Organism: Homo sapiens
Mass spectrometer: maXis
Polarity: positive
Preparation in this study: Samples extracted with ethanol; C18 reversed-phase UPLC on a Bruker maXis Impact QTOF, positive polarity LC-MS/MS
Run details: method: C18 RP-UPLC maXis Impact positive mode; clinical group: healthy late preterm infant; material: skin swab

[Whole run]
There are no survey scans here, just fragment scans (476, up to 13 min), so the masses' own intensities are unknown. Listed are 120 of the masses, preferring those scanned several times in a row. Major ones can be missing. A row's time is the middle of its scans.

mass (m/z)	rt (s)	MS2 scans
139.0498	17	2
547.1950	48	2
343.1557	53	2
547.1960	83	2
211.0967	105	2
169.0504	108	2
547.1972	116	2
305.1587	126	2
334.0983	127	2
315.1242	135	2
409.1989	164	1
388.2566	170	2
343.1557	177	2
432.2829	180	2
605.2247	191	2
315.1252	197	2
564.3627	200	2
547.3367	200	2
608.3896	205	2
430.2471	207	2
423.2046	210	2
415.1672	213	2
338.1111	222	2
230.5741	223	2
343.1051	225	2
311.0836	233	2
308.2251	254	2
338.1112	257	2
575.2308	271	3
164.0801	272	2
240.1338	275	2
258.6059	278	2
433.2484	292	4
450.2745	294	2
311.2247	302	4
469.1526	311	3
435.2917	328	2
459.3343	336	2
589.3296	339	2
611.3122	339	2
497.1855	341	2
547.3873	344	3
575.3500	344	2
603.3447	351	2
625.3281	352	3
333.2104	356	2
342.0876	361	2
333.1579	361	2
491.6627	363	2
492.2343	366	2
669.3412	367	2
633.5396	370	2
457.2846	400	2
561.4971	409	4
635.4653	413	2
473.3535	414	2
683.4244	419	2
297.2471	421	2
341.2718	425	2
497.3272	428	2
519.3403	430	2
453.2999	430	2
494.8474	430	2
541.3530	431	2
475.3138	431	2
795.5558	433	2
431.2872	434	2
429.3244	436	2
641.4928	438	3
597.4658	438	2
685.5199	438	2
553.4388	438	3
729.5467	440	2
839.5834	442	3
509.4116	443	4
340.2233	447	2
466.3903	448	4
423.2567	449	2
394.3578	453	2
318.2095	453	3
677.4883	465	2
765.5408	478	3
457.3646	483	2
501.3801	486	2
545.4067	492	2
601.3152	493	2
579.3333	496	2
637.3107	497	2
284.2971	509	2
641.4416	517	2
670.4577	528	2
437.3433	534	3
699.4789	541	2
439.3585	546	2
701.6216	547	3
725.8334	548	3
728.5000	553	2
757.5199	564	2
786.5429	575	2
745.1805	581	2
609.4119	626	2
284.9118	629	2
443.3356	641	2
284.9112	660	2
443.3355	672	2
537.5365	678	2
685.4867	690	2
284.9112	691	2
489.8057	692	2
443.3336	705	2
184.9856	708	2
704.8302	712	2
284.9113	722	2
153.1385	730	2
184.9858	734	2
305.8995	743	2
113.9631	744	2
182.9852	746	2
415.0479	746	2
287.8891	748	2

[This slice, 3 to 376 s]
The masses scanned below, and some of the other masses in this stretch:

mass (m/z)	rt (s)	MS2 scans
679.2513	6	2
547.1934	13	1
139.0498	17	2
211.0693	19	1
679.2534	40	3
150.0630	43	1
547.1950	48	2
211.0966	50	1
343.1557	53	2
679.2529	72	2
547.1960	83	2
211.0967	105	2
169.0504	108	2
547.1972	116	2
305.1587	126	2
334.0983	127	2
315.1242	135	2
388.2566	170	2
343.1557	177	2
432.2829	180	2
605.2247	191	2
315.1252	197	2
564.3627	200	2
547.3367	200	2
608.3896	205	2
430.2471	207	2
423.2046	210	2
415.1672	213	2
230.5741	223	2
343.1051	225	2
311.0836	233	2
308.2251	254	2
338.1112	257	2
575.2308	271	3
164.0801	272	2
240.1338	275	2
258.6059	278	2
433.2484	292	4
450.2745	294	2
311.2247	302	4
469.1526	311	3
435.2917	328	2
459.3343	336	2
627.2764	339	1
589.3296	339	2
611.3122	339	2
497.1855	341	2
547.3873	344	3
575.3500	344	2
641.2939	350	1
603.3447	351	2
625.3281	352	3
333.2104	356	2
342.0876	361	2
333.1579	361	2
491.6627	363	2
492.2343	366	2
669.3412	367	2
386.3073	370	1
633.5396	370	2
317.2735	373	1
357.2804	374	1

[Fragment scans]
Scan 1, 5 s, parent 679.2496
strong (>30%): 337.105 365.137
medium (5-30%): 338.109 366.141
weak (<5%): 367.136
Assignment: Ranked ion formulas (unconfirmed): C29H43O18+, score 0.10.

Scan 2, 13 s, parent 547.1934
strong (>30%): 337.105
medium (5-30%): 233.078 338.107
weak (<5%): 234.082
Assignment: Ranked ion formulas (unconfirmed): C26H31N2O11+, score 0.09.

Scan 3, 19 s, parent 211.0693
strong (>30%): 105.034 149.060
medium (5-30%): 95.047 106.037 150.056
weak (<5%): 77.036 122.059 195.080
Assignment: Ranked ion formulas (unconfirmed): C9H11N2O4+, score 0.43.

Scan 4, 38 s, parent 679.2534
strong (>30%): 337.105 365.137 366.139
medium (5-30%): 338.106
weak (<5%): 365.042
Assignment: Ranked ion formulas (unconfirmed): C40H39O10+, score 0.15.

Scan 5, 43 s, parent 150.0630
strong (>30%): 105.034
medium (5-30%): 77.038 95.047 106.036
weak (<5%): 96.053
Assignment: The ion is C9H9O2+. What was isolated is the M+1 isotope of that ion. Confidence 0.97.

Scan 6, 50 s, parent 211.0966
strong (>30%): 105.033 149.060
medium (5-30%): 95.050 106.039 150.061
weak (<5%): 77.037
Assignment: Likely 2-(2-Hydroxyethoxy)ethyl benzoate, O=C(OCCOCCO)c1ccccc1 (C11H14O4, [M+H]+). Confidence 0.75.
Candidates for C11H14O4 [M+H]+, with the chance of each: 2-(2-Hydroxyethoxy)ethyl benzoate, O=C(OCCOCCO)c1ccccc1 0.75 | something else 0.25
Annotated peaks: 149.060 C9H9O2+ (loss of C2H6O2) | 105.033 C7H5O+ benzoyl | 95.050 C6H7O+ | 77.037 C6H5+ phenyl

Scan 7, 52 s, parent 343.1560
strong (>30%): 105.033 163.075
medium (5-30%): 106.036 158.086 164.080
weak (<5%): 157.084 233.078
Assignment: [M+H]+ of C20H22O5; best candidate, uncertain: Di(propylene glycol) dibenzoate, CC(COCC(C)OC(=O)c1ccccc1)OC(=O)c1ccccc1. Confidence 0.60. Likely class: Benzene and substituted derivatives.
Candidates for C20H22O5 [M+H]+, with the chance of each: Di(propylene glycol) dibenzoate, CC(COCC(C)OC(=O)c1ccccc1)OC(=O)c1ccccc1 0.60 | 2-(2-benzoyloxypropoxy)propyl benzoate, CC(COC(=O)c1ccccc1)OCC(C)OC(=O)c1ccccc1 0.11 | 3-(3-benzoyloxypropoxy)propyl benzoate, O=C(OCCCOCCCOC(=O)c1ccccc1)c1ccccc1 0.10 | 2-(1-benzoyloxypropan-2-yloxy)propyl benzoate, CC(COC(=O)c1ccccc1)OC(C)COC(=O)c1ccccc1 0.09 | something else 0.10
Annotated peaks: 163.075 C10H11O2+ | 105.033 C7H5O+

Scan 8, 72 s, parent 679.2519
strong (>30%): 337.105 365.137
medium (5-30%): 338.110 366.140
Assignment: Ranked ion formulas (unconfirmed): C40H39O10+, score 0.13.

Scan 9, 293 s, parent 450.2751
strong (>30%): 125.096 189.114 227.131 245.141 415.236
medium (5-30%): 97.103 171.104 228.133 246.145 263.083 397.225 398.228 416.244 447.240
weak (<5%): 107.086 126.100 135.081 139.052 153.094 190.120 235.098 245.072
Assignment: The ion is C21H40NO9+. Confidence 1.00. Likely class: Glycerolipids.
Annotated peaks: 415.236 C21H35O8+ (loss of H2O + NH3) | 397.225 C21H33O7+ (loss of 2 H2O + NH3) | 189.114 C9H17O4+ | 125.096 C8H13O+ | 107.086 C8H11+ | 97.103 C7H13+

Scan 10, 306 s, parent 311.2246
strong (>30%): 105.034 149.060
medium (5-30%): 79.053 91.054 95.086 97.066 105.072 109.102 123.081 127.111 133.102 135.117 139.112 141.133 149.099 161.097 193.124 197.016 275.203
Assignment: Best ion formula, uncertain: C18H31O4+. Confidence 0.82.
Annotated peaks: 275.203 C18H27O2+ (loss of 2 H2O) | 193.124 C12H17O2+ | 161.097 C11H13O+ | 149.060 C9H9O2+ | 139.112 C9H15O+ | 135.117 C10H15+ | 133.102 C10H13+ | 127.111 C8H15O+ | 123.081 C8H11O+ | 109.102 C8H13+ | 105.072 C8H9+ | 105.034 C7H5O+ | 97.066 C6H9O+ | 95.086 C7H11+ | 91.054 C7H7+ | 79.053 C6H7+

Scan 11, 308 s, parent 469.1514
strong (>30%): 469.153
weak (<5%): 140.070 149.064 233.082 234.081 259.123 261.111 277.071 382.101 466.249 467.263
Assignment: Best ion formula, uncertain: C23H26NaO9+. A better scan would help confirm this.

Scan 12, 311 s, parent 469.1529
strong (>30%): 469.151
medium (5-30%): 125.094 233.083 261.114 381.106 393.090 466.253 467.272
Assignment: The ion is C23H26NaO9+. This ion alone may not settle the call.

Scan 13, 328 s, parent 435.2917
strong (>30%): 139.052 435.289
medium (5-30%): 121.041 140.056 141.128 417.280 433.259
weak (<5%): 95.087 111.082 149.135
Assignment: Best ion formula, uncertain: C27H40NaO3+. This ion alone may not settle the call. Confidence 0.67.
Annotated peaks: 435.289 C27H40NaO3+ (precursor) | 417.280 C27H38NaO2+ (loss of H2O) | 149.135 C11H17+ | 141.128 C9H17O+ | 95.087 C7H11+

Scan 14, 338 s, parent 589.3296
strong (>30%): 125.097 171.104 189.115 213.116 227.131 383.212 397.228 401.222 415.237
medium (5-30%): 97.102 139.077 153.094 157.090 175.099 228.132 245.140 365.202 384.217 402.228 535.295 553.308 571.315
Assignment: Best ion formula, uncertain: C29H49O12+. This ion alone may not settle the call. Confidence 0.80.
Annotated peaks: 571.315 C29H47O11+ (loss of H2O) | 553.308 C29H45O10+ (loss of 2 H2O) | 535.295 C29H43O9+ (loss of 3 H2O) | 415.237 C21H35O8+ | 401.222 C20H33O8+ | 245.140 C12H21O5+ | 227.131 C12H19O4+ | 139.077 C8H11O2+ | 125.097 C8H13O+ | 97.102 C7H13+

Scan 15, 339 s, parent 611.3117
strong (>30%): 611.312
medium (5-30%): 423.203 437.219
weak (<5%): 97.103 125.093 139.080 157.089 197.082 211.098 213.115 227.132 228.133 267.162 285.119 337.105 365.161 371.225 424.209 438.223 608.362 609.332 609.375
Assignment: Best ion formula, uncertain: C29H48NaO12+.
Annotated peaks: 611.312 C29H48NaO12+ (precursor) | 371.225 C16H35O9+ | 285.119 C10H21O9+ | 267.162 C15H23O4+ | 211.098 C11H15O4+ | 197.082 C10H13O4+ | 125.093 C6H14NaO+

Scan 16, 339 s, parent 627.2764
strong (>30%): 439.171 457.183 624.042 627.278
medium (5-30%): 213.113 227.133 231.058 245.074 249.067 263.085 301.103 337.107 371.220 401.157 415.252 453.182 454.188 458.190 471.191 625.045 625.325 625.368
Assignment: Best ion formula, uncertain: C29H48KO12+. This ion alone may not settle the call. Confidence 0.67.
Annotated peaks: 627.278 C29H48KO12+ (precursor) | 471.191 C22H31O11+ | 457.183 C20H34KO9+ | 439.171 C20H32KO8+ | 415.252 C18H39O10+ | 401.157 C17H30KO8+ | 371.220 C18H36KO5+ | 249.067 C15H14KO+ | 245.074 C16H14K+ | 231.058 C15H12K+ | 213.113 C11H17O4+

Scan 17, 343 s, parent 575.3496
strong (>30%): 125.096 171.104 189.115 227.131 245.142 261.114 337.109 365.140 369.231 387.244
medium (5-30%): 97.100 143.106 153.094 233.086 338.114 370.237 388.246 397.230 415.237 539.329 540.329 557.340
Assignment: Best ion formula, uncertain: C29H51O11+. A better scan would help confirm this. Some main peaks are unassigned, so the spectrum may be mixed.

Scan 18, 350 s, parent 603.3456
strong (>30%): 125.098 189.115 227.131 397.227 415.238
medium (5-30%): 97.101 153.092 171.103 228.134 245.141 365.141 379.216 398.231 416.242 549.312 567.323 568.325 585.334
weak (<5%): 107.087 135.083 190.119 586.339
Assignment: Best ion formula, uncertain: C30H51O12+. Confidence 0.84.
Annotated peaks: 585.334 C30H49O11+ (loss of H2O) | 567.323 C30H47O10+ (loss of 2 H2O) | 549.312 C30H45O9+ (loss of 3 H2O) | 415.238 C21H35O8+ | 397.227 C21H33O7+ | 379.216 C21H31O6+ | 365.141 C15H25O10+ | 245.141 C12H21O5+ | 171.103 C9H15O3+ | 153.092 C9H13O2+ | 125.098 C8H13O+ | 107.087 C8H11+ | 97.101 C7H13+

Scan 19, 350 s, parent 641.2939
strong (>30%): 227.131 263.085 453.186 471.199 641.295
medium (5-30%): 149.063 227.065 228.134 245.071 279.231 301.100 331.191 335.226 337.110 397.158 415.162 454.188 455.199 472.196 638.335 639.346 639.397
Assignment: Best ion formula, uncertain: C30H50KO12+. This ion alone may not settle the call. Confidence 0.50.
Annotated peaks: 641.295 C30H50KO12+ (precursor) | 471.199 C21H36KO9+ | 453.186 C21H34KO8+ | 415.162 C19H27O10+ | 335.226 C20H31O4+ | 279.231 C18H31O2+ | 245.071 C16H14K+

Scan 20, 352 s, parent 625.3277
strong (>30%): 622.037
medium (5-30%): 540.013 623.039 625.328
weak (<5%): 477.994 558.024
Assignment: Best ion formula, uncertain: C30H50NaO12+. A better scan would help confirm this. Some main peaks are unassigned, so the spectrum may be mixed.

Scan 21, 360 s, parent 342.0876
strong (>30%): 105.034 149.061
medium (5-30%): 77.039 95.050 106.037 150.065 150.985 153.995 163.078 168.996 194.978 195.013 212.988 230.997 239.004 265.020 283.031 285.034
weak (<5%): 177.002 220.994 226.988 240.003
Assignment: Ranked ion formulas (unconfirmed): C11H21ClN3O5S+, score 0.36.

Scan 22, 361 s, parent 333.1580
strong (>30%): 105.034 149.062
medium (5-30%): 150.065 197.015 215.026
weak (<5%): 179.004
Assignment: Ranked ion formulas (unconfirmed): C14H26N2O5P+, score 0.17.

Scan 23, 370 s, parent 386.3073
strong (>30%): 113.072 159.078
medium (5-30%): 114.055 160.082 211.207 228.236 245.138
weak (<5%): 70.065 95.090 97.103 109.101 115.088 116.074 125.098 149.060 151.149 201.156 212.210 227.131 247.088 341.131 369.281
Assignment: Likely formula C20H39N3O4 ([M+H]+, ion C20H40N3O4+). Confidence 0.94. Likely class: Carboxylic acids and derivatives.
Annotated peaks: 211.207 C14H27O+ | 159.078 C6H11N2O3+ | 149.060 C9H9O2+ | 125.098 C8H13O+ | 115.088 C5H11N2O+ | 114.055 C5H8NO2+ | 113.072 C5H9N2O+ | 70.065 C4H8N+

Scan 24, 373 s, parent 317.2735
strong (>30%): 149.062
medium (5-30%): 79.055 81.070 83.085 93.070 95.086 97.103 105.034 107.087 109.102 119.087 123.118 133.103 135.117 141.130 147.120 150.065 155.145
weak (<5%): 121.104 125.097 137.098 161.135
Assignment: Likely formula C18H36O4 ([M+H]+, ion C18H37O4+). Some main peaks are unassigned, so the spectrum may be mixed.

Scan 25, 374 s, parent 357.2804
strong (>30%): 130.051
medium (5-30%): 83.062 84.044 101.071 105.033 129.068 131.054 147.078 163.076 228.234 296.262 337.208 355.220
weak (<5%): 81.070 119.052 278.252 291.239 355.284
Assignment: Tentatively Gln-C14:0, CCCCCCCCCCCCCC(=O)NC(CCC(N)=O)C(=O)O or a related isomer (C19H36N2O4, [M+H]+). Confidence 0.65.
Annotated peaks: 296.262 C18H34NO2+ (loss of CH3NO2) | 228.234 C14H30NO+ | 163.076 C10H11O2+ | 147.078 C5H11N2O3+ | 130.051 C5H8NO3+ | 129.068 C10H9+ | 105.033 C7H5O+ | 101.071 C4H9N2O+ | 84.044 C4H6NO+ | 83.062 C4H7N2+ | 81.070 C6H9+

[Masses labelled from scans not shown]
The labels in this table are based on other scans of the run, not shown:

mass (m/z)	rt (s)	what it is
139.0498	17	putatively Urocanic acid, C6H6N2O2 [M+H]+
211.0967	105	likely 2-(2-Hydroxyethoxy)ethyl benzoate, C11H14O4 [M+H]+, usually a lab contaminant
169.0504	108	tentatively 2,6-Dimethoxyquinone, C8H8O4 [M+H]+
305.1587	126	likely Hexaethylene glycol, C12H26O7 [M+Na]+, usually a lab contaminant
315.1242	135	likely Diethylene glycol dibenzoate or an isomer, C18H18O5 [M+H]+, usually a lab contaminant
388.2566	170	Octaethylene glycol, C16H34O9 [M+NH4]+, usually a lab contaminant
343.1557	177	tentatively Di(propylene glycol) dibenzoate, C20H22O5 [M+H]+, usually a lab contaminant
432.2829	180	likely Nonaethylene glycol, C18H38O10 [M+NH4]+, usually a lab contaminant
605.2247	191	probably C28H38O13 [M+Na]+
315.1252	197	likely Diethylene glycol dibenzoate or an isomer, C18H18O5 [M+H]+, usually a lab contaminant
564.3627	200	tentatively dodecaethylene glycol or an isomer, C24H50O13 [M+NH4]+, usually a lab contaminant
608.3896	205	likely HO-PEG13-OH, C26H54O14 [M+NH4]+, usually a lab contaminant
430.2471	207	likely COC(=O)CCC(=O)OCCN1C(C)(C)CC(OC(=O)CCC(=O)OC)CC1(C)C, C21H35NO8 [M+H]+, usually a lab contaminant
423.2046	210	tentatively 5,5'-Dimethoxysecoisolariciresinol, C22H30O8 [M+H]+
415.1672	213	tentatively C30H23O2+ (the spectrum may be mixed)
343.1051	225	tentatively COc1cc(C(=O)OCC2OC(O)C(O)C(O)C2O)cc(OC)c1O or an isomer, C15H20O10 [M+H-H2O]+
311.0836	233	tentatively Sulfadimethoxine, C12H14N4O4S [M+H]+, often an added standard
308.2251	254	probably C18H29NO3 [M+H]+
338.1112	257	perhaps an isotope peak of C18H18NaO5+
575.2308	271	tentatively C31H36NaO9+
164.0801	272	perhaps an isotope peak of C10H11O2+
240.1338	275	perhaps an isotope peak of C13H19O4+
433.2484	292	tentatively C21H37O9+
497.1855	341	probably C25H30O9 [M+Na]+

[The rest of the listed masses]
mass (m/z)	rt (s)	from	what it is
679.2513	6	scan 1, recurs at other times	unlabelled (perhaps background, or a peak's tail)
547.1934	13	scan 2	unlabelled
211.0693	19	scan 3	unlabelled
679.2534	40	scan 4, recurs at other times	unlabelled (perhaps background, or a peak's tail)
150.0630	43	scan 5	perhaps an isotope peak of C9H9O2+
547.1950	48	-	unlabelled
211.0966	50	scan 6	likely 2-(2-Hydroxyethoxy)ethyl benzoate, C11H14O4 [M+H]+, usually a lab contaminant
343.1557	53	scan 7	tentatively Di(propylene glycol) dibenzoate, C20H22O5 [M+H]+, usually a lab contaminant
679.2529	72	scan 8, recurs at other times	unlabelled (perhaps background, or a peak's tail)
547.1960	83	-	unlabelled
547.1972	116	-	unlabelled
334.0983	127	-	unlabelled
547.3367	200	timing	probably [M+H]+ of the molecule that gives 564.3627 (tentatively dodecaethylene glycol or an isomer), usually a lab contaminant
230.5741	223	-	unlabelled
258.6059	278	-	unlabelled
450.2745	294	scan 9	C21H40NO9+
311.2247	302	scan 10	tentatively C18H31O4+
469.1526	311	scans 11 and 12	tentatively C23H26NaO9+
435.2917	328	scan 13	tentatively C27H40NaO3+
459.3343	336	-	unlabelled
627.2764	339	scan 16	tentatively C29H48KO12+
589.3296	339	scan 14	tentatively C29H49O12+
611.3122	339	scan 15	tentatively C29H48NaO12+
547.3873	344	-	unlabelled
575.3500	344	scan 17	tentatively C29H51O11+ (the spectrum may be mixed)
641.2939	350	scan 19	tentatively C30H50KO12+
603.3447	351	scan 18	tentatively C30H51O12+
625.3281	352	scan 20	tentatively C30H50NaO12+ (the spectrum may be mixed)
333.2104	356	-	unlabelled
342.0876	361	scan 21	unlabelled
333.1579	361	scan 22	unlabelled
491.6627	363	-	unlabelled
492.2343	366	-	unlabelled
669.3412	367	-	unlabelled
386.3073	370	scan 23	probably C20H39N3O4 [M+H]+
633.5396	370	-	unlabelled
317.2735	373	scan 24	probably C18H36O4 [M+H]+ (the spectrum may be mixed)
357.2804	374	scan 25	tentatively Gln-C14:0 or an isomer, C19H36N2O4 [M+H]+

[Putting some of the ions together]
- At 200 s, 2 masses probably come from one molecule, tentatively dodecaethylene glycol or an isomer (C24H50O13), usually a lab contaminant: 564.3627 [M+NH4]+ and 547.3367 [M+H]+.